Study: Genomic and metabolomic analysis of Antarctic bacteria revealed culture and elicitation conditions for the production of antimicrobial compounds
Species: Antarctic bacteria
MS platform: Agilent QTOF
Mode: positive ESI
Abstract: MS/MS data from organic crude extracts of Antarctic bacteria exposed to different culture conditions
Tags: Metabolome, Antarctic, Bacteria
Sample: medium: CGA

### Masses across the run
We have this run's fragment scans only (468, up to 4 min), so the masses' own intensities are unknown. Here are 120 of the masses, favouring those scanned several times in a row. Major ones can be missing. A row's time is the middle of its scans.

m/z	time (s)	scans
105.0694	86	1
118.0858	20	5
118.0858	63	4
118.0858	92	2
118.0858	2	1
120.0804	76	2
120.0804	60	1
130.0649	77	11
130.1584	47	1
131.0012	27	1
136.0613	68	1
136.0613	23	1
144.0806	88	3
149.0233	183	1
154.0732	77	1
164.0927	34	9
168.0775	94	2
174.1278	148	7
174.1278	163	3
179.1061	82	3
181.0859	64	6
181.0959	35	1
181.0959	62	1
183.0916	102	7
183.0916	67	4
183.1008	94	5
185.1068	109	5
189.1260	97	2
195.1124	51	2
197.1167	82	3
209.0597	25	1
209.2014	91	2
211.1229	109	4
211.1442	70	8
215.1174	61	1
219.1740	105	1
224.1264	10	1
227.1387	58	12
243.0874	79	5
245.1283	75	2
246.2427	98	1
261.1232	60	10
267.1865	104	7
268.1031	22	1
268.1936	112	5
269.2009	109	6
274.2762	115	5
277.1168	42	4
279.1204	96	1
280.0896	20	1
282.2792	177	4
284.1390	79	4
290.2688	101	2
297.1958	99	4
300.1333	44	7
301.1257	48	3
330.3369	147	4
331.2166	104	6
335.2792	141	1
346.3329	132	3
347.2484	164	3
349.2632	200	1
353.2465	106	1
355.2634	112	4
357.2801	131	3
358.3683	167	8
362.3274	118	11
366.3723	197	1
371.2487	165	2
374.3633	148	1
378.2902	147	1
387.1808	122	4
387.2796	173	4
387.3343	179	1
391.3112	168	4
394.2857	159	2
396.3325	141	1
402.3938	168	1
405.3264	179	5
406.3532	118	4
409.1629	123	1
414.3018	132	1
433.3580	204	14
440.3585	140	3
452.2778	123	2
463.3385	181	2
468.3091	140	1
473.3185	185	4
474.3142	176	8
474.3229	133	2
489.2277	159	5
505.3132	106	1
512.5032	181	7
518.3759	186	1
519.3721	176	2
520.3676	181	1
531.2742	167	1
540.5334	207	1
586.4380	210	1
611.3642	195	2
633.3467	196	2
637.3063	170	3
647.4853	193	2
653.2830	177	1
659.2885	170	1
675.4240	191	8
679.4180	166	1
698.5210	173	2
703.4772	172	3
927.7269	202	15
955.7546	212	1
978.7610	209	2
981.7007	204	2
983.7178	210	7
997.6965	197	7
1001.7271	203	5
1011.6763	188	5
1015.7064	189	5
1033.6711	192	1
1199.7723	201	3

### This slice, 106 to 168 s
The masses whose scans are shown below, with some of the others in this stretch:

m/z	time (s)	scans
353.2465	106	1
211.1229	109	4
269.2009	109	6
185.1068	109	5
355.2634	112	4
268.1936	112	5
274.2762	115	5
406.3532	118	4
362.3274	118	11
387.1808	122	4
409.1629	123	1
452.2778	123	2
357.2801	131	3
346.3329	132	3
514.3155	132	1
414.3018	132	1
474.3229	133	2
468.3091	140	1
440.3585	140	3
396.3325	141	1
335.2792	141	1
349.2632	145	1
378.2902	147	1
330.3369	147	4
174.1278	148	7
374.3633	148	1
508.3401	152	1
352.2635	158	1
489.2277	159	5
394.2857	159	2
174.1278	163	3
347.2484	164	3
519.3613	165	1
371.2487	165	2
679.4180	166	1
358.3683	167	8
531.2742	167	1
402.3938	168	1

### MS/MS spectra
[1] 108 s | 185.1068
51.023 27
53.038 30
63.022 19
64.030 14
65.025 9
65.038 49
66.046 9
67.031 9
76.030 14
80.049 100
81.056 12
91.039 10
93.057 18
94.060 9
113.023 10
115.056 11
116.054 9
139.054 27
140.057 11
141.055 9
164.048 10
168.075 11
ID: C12H13N2+; most likely C12H12N2 as [M+H]+. No structure assigned.
Fragment ions:
- 139.054 C11H7+
- 80.049 C5H6N+
- 65.038 C5H5+
- 63.022 C5H3+
- 53.038 C4H5+
- 51.023 C4H3+

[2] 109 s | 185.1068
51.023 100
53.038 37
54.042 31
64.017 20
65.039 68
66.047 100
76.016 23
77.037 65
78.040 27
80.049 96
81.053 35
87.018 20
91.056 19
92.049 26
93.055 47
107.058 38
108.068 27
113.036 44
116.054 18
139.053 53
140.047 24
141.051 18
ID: C12H13N2+; most likely C12H12N2 as [M+H]+. No structure assigned.
Fragment ions:
- 139.053 C11H7+
- 92.049 C6H6N+
- 80.049 C5H6N+
- 77.037 C6H5+
- 65.039 C5H5+
- 64.017 C4H2N+
- 53.038 C4H5+
- 51.023 C4H3+

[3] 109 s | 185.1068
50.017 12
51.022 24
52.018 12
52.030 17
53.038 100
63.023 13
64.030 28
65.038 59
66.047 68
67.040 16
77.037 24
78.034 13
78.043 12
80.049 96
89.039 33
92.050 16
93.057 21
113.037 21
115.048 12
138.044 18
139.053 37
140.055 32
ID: C12H13N2+; most likely C12H12N2 as [M+H]+. No structure assigned.
Fragment ions:
- 139.053 C11H7+
- 113.037 C9H5+
- 92.050 C6H6N+
- 89.039 C7H5+
- 80.049 C5H6N+
- 78.034 C5H4N+
- 77.037 C6H5+
- 65.038 C5H5+
- 63.023 C5H3+
- 53.038 C4H5+
- 52.018 C3H2N+
- 51.022 C4H3+

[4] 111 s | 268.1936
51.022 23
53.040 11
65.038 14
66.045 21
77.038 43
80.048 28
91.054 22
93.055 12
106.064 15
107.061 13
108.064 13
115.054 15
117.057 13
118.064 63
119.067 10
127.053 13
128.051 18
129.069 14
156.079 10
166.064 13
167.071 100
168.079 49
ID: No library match. Formula: undetermined. Low-mass fragments fit 108.064 C3H10NO3+, 53.040 C4H5+.

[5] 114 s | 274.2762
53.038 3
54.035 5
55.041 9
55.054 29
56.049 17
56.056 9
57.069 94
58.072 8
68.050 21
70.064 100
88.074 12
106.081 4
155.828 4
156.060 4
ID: [M+H]+ of C16H35NO2; probably Lauryldiethanolamine, CCCCCCCCCCCCN(CCO)CCO or a near isomer. Class: Organonitrogen compounds.
Fragment ions:
- 70.064 C4H8N+
- 68.050 C4H6N+
- 57.069 C4H9+
- 56.049 C3H6N+
- 55.054 C4H7+
- 54.035 C3H4N+

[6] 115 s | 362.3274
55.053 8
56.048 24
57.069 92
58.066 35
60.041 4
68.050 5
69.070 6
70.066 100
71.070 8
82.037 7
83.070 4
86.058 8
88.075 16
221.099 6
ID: C20H44NO4+; most likely C20H43NO4 as [M+H]+. No structure assigned. Class: Organonitrogen compounds.
Fragment ions:
- 88.075 C4H10NO+
- 70.066 C4H8N+
- 69.070 C5H9+
- 68.050 C4H6N+
- 58.066 C3H8N+
- 57.069 C4H9+
- 56.048 C3H6N+
- 55.053 C4H7+
Chance of each structure for C20H43NO4 [M+H]+:
- CCCCCCCCCCCCN(CCOCCO)CCOCCO: 0.22
- CCCCCCCCCCCCOCCOCCN(CCO)CCO (in silico): 0.05
- not listed: 0.73

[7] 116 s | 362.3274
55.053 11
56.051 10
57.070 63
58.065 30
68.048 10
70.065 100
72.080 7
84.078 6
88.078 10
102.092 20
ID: C20H44NO4+; most likely C20H43NO4 as [M+H]+. No structure assigned. Class: Organonitrogen compounds.
Fragment ions:
- 102.092 C5H12NO+
- 72.080 C4H10N+
- 70.065 C4H8N+
- 68.048 C4H6N+
- 58.065 C3H8N+
- 57.070 C4H9+
- 56.051 C3H6N+
- 55.053 C4H7+
Chance of each structure for C20H43NO4 [M+H]+:
- CCCCCCCCCCCCN(CCOCCO)CCOCCO: 0.22
- CCCCCCCCCCCCOCCOCCN(CCO)CCO (in silico): 0.05
- not listed: 0.73

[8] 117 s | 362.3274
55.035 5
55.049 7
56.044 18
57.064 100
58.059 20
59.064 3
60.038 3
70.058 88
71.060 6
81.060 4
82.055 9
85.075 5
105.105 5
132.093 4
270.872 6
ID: Ion formula probably C20H44NO4+. This scan alone may not settle the call. Much of the strong signal is not assigned to this ion.

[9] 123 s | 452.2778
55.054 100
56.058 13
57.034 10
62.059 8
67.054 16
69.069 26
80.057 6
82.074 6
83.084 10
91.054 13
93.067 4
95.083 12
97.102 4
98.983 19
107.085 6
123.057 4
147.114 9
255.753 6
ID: Ion formula probably C21H43NO7P+. Class: Glycerophospholipids.
Fragment ions:
- 107.085 C8H11+
- 98.983 H4O4P+
- 91.054 C7H7+
- 83.084 C6H11+
- 69.069 C5H9+
- 67.054 C5H7+
- 62.059 C2H8NO+
- 57.034 C3H5O+
- 55.054 C4H7+

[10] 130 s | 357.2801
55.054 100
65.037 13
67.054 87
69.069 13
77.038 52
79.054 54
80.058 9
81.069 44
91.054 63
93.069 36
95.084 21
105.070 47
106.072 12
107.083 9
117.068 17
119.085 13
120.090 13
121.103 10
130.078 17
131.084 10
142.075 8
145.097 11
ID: Ion formula probably C24H37O2+.
Fragment ions:
- 131.084 C10H11+
- 119.085 C9H11+
- 105.070 C8H9+
- 95.084 C7H11+
- 93.069 C7H9+
- 91.054 C7H7+
- 81.069 C6H9+
- 79.054 C6H7+
- 77.038 C6H5+
- 69.069 C5H9+
- 67.054 C5H7+
- 65.037 C5H5+
- 55.054 C4H7+

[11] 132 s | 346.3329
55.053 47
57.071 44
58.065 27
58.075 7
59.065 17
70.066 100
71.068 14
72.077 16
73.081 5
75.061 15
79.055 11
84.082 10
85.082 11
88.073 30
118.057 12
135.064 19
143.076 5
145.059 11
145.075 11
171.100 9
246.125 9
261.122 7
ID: C20H44NO3+; most likely C20H43NO3 as [M+H]+. No structure assigned. This scan alone may not settle the call.
Fragment ions:
- 84.082 C5H10N+
- 79.055 C6H7+
- 70.066 C4H8N+
- 58.065 C3H8N+
- 57.071 C4H9+
- 55.053 C4H7+

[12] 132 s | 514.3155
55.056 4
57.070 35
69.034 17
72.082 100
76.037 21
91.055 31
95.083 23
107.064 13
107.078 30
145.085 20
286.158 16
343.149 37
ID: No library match. Formula: undetermined. Low-mass fragments fit 72.082 C4H10N+, 57.070 C4H9+.

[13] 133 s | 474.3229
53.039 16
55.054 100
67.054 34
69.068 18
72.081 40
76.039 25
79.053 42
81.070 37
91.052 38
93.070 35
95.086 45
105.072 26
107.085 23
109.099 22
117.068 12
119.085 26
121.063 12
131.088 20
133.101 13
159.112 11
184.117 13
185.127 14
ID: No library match. Formula: undetermined. Low-mass fragments fit 133.101 C10H13+, 95.086 C7H11+, 93.070 C7H9+, 81.070 C6H9+, 76.039 C2H6NO2+, 72.081 C4H10N+, 69.068 C5H9+, 55.054 C4H7+, 53.039 C4H5+.

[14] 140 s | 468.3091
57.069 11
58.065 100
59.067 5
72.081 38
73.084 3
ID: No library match. Formula: undetermined. Low-mass fragments fit 72.081 C4H10N+, 58.065 C3H8N+, 57.069 C4H9+.

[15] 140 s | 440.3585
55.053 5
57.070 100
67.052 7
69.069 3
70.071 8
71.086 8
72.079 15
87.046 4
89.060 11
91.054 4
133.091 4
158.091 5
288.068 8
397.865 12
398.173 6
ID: C22H50NO7+; most likely C22H46O7 as [M+NH4]+. No structure assigned. Class: Organooxygen compounds.
Fragment ions:
- 89.060 C4H9O2+
- 71.086 C5H11+
- 57.070 C4H9+
- 55.053 C4H7+
Chance of each structure for C22H46O7 [M+NH4]+:
- CCCCCCCCCCOCCOCCOCCOCCOCCOCCO: 0.50
- not listed: 0.50

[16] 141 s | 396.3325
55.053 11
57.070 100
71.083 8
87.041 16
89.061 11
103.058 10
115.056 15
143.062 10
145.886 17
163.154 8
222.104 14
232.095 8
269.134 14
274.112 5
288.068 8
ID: C20H46NO6+; most likely C20H42O6 as [M+NH4]+. No structure assigned. Class: Organooxygen compounds. This scan alone may not settle the call.
Fragment ions:
- 89.061 C4H9O2+
- 57.070 C4H9+
- 55.053 C4H7+
Chance of each structure for C20H42O6 [M+NH4]+:
- 2-[2-[2-[2-(2-decoxyethoxy)ethoxy]ethoxy]ethoxy]ethanol, CCCCCCCCCCOCCOCCOCCOCCOCCO: 0.27
- CCCCCCC(C)CCOCCOCCOCCOCCOCCO: 0.04
- not listed: 0.69

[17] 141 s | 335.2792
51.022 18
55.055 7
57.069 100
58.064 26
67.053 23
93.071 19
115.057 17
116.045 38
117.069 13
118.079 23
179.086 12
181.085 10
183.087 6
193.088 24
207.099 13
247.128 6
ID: C18H39O5+; most likely C18H38O5 as [M+H]+. No structure assigned. Class: Organooxygen compounds. This scan alone may not settle the call.
Fragment ions:
- 117.069 C9H9+
- 67.053 C5H7+
- 57.069 C4H9+
- 55.055 C4H7+
- 51.022 C4H3+
Chance of each structure for C18H38O5 [M+H]+:
- 2-[2-[2-(2-decoxyethoxy)ethoxy]ethoxy]ethanol, CCCCCCCCCCOCCOCCOCCOCCO: 0.42
- 2-[2-[2-[2-(3-methylnonoxy)ethoxy]ethoxy]ethoxy]ethanol, CCCCCCC(C)CCOCCOCCOCCOCCO: 0.05
- not listed: 0.53

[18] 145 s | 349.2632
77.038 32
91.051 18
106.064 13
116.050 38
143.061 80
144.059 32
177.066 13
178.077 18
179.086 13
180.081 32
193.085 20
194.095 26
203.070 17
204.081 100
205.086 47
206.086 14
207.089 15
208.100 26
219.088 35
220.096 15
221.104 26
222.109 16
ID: C24H33N2+; most likely C24H32N2 as [M+H]+. No structure assigned.
Fragment ions:
- 194.095 C14H12N+
- 180.081 C13H10N+
- 179.086 C14H11+
- 143.061 C9H7N2+
- 116.050 C8H6N+
- 106.064 C7H8N+
- 77.038 C6H5+

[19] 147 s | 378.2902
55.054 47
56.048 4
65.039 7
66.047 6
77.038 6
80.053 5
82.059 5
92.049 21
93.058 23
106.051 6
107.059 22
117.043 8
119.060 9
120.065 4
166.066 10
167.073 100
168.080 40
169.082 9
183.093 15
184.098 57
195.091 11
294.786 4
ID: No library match. Formula candidates: C25H36N3+ 0.39. Low-mass fragments fit 92.049 C6H6N+, 65.039 C5H5+, 55.054 C4H7+.

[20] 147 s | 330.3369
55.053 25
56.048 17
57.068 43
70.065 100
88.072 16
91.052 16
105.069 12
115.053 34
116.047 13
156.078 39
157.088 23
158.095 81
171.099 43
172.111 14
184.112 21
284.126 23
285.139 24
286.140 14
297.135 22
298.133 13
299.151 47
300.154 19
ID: Ion formula probably C20H44NO2+. Much of the strong signal is not assigned to this ion.

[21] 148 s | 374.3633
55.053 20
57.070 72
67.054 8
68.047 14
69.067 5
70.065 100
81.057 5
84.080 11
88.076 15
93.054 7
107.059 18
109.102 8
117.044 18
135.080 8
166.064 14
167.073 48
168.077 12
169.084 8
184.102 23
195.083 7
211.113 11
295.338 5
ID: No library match. Formula candidates: C22H48NO3+ 0.40. Low-mass fragments fit 109.102 C8H13+, 93.054 C3H9O3+, 88.076 C4H10NO+, 84.080 C5H10N+, 70.065 C4H8N+, 57.070 C4H9+, 55.053 C4H7+. Possible markers: 70.065 (proline immonium).

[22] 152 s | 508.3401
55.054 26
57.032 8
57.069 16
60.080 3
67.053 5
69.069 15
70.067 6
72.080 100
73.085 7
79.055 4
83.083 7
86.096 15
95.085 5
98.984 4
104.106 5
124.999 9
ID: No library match. Formula candidates: C25H51NO7P+ 0.27. Low-mass fragments fit 86.096 C5H12N+, 72.080 C4H10N+, 69.069 C5H9+, 57.069 C4H9+, 57.032 C3H5O+, 55.054 C4H7+. Possible markers: 86.096 (leucine or isoleucine immonium).

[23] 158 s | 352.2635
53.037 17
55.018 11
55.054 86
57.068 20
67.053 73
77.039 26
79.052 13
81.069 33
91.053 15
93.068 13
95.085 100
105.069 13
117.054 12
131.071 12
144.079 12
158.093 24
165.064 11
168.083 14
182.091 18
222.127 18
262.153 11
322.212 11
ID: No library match. Formula: undetermined. Low-mass fragments fit 117.054 C5H9O3+, 77.039 C6H5+, 55.054 C4H7+, 55.018 C3H3O+.

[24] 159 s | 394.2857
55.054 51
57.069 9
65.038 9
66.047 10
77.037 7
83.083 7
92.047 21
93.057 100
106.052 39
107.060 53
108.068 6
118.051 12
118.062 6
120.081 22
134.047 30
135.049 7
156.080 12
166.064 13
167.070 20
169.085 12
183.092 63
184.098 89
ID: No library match. Formula: undetermined. Low-mass fragments fit 120.081 C8H10N+, 57.069 C4H9+, 55.054 C4H7+. Possible markers: 120.081 (phenylalanine immonium).

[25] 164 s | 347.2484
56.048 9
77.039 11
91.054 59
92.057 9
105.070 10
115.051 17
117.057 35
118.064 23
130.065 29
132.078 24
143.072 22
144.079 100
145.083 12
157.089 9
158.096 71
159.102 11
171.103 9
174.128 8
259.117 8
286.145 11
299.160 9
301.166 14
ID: Ion formula probably C24H31N2+.
Fragment ions:
- 174.128 C12H16N+
- 158.096 C11H12N+
- 144.079 C10H10N+
- 130.065 C9H8N+
- 118.064 C8H8N+
- 105.070 C8H9+
- 91.054 C7H7+
- 77.039 C6H5+
- 56.048 C3H6N+
Chance of each structure for C24H30N2 [M+H]+:
- CC1=CC(C)(C)Nc2ccc(C3(C)CC(C)(C)Nc4ccccc43)cc21: 0.16
- not listed: 0.84

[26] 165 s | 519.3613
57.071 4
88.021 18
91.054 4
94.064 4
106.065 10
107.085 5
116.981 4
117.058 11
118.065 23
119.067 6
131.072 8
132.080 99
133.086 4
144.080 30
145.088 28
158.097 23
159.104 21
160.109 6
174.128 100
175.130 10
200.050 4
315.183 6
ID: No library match. Formula: undetermined. Low-mass fragments fit 158.097 C11H12N+, 118.065 C8H8N+, 106.065 C7H8N+.

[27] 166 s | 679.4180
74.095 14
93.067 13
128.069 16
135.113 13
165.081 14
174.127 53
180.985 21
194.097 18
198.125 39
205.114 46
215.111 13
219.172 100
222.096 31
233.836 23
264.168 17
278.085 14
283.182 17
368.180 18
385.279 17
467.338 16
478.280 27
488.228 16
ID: The ion is C39H60NaO8+. This ion alone may not settle the call. Much of the strong signal is not assigned to this ion.

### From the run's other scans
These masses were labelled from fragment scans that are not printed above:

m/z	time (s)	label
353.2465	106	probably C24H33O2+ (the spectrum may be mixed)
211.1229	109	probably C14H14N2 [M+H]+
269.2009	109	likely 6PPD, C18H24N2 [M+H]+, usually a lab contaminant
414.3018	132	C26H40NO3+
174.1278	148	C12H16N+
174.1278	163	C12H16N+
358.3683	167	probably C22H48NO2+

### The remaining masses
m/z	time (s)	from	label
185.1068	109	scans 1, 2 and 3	probably C12H12N2 [M+H]+
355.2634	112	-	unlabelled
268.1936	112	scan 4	unlabelled
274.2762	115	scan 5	likely Lauryldiethanolamine or an isomer, C16H35NO2 [M+H]+, usually a lab contaminant
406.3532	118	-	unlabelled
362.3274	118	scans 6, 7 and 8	probably C20H43NO4 [M+H]+
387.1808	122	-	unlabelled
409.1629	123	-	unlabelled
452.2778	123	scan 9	tentatively C21H43NO7P+
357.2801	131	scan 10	tentatively C24H37O2+
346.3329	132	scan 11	probably C20H43NO3 [M+H]+
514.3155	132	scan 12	unlabelled
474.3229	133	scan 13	unlabelled
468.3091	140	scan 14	unlabelled
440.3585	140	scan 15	probably C22H46O7 [M+NH4]+
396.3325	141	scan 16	probably C20H42O6 [M+NH4]+
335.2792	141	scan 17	probably C18H38O5 [M+H]+
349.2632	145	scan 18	probably C24H32N2 [M+H]+
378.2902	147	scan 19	unlabelled
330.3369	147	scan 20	tentatively C20H44NO2+ (the spectrum may be mixed)
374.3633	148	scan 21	unlabelled
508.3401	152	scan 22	unlabelled
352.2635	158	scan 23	unlabelled
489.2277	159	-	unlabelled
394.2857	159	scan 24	unlabelled
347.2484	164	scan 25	tentatively C24H31N2+
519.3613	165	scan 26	unlabelled
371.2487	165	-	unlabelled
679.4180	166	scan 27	probably C39H60NaO8+ (the spectrum may be mixed)
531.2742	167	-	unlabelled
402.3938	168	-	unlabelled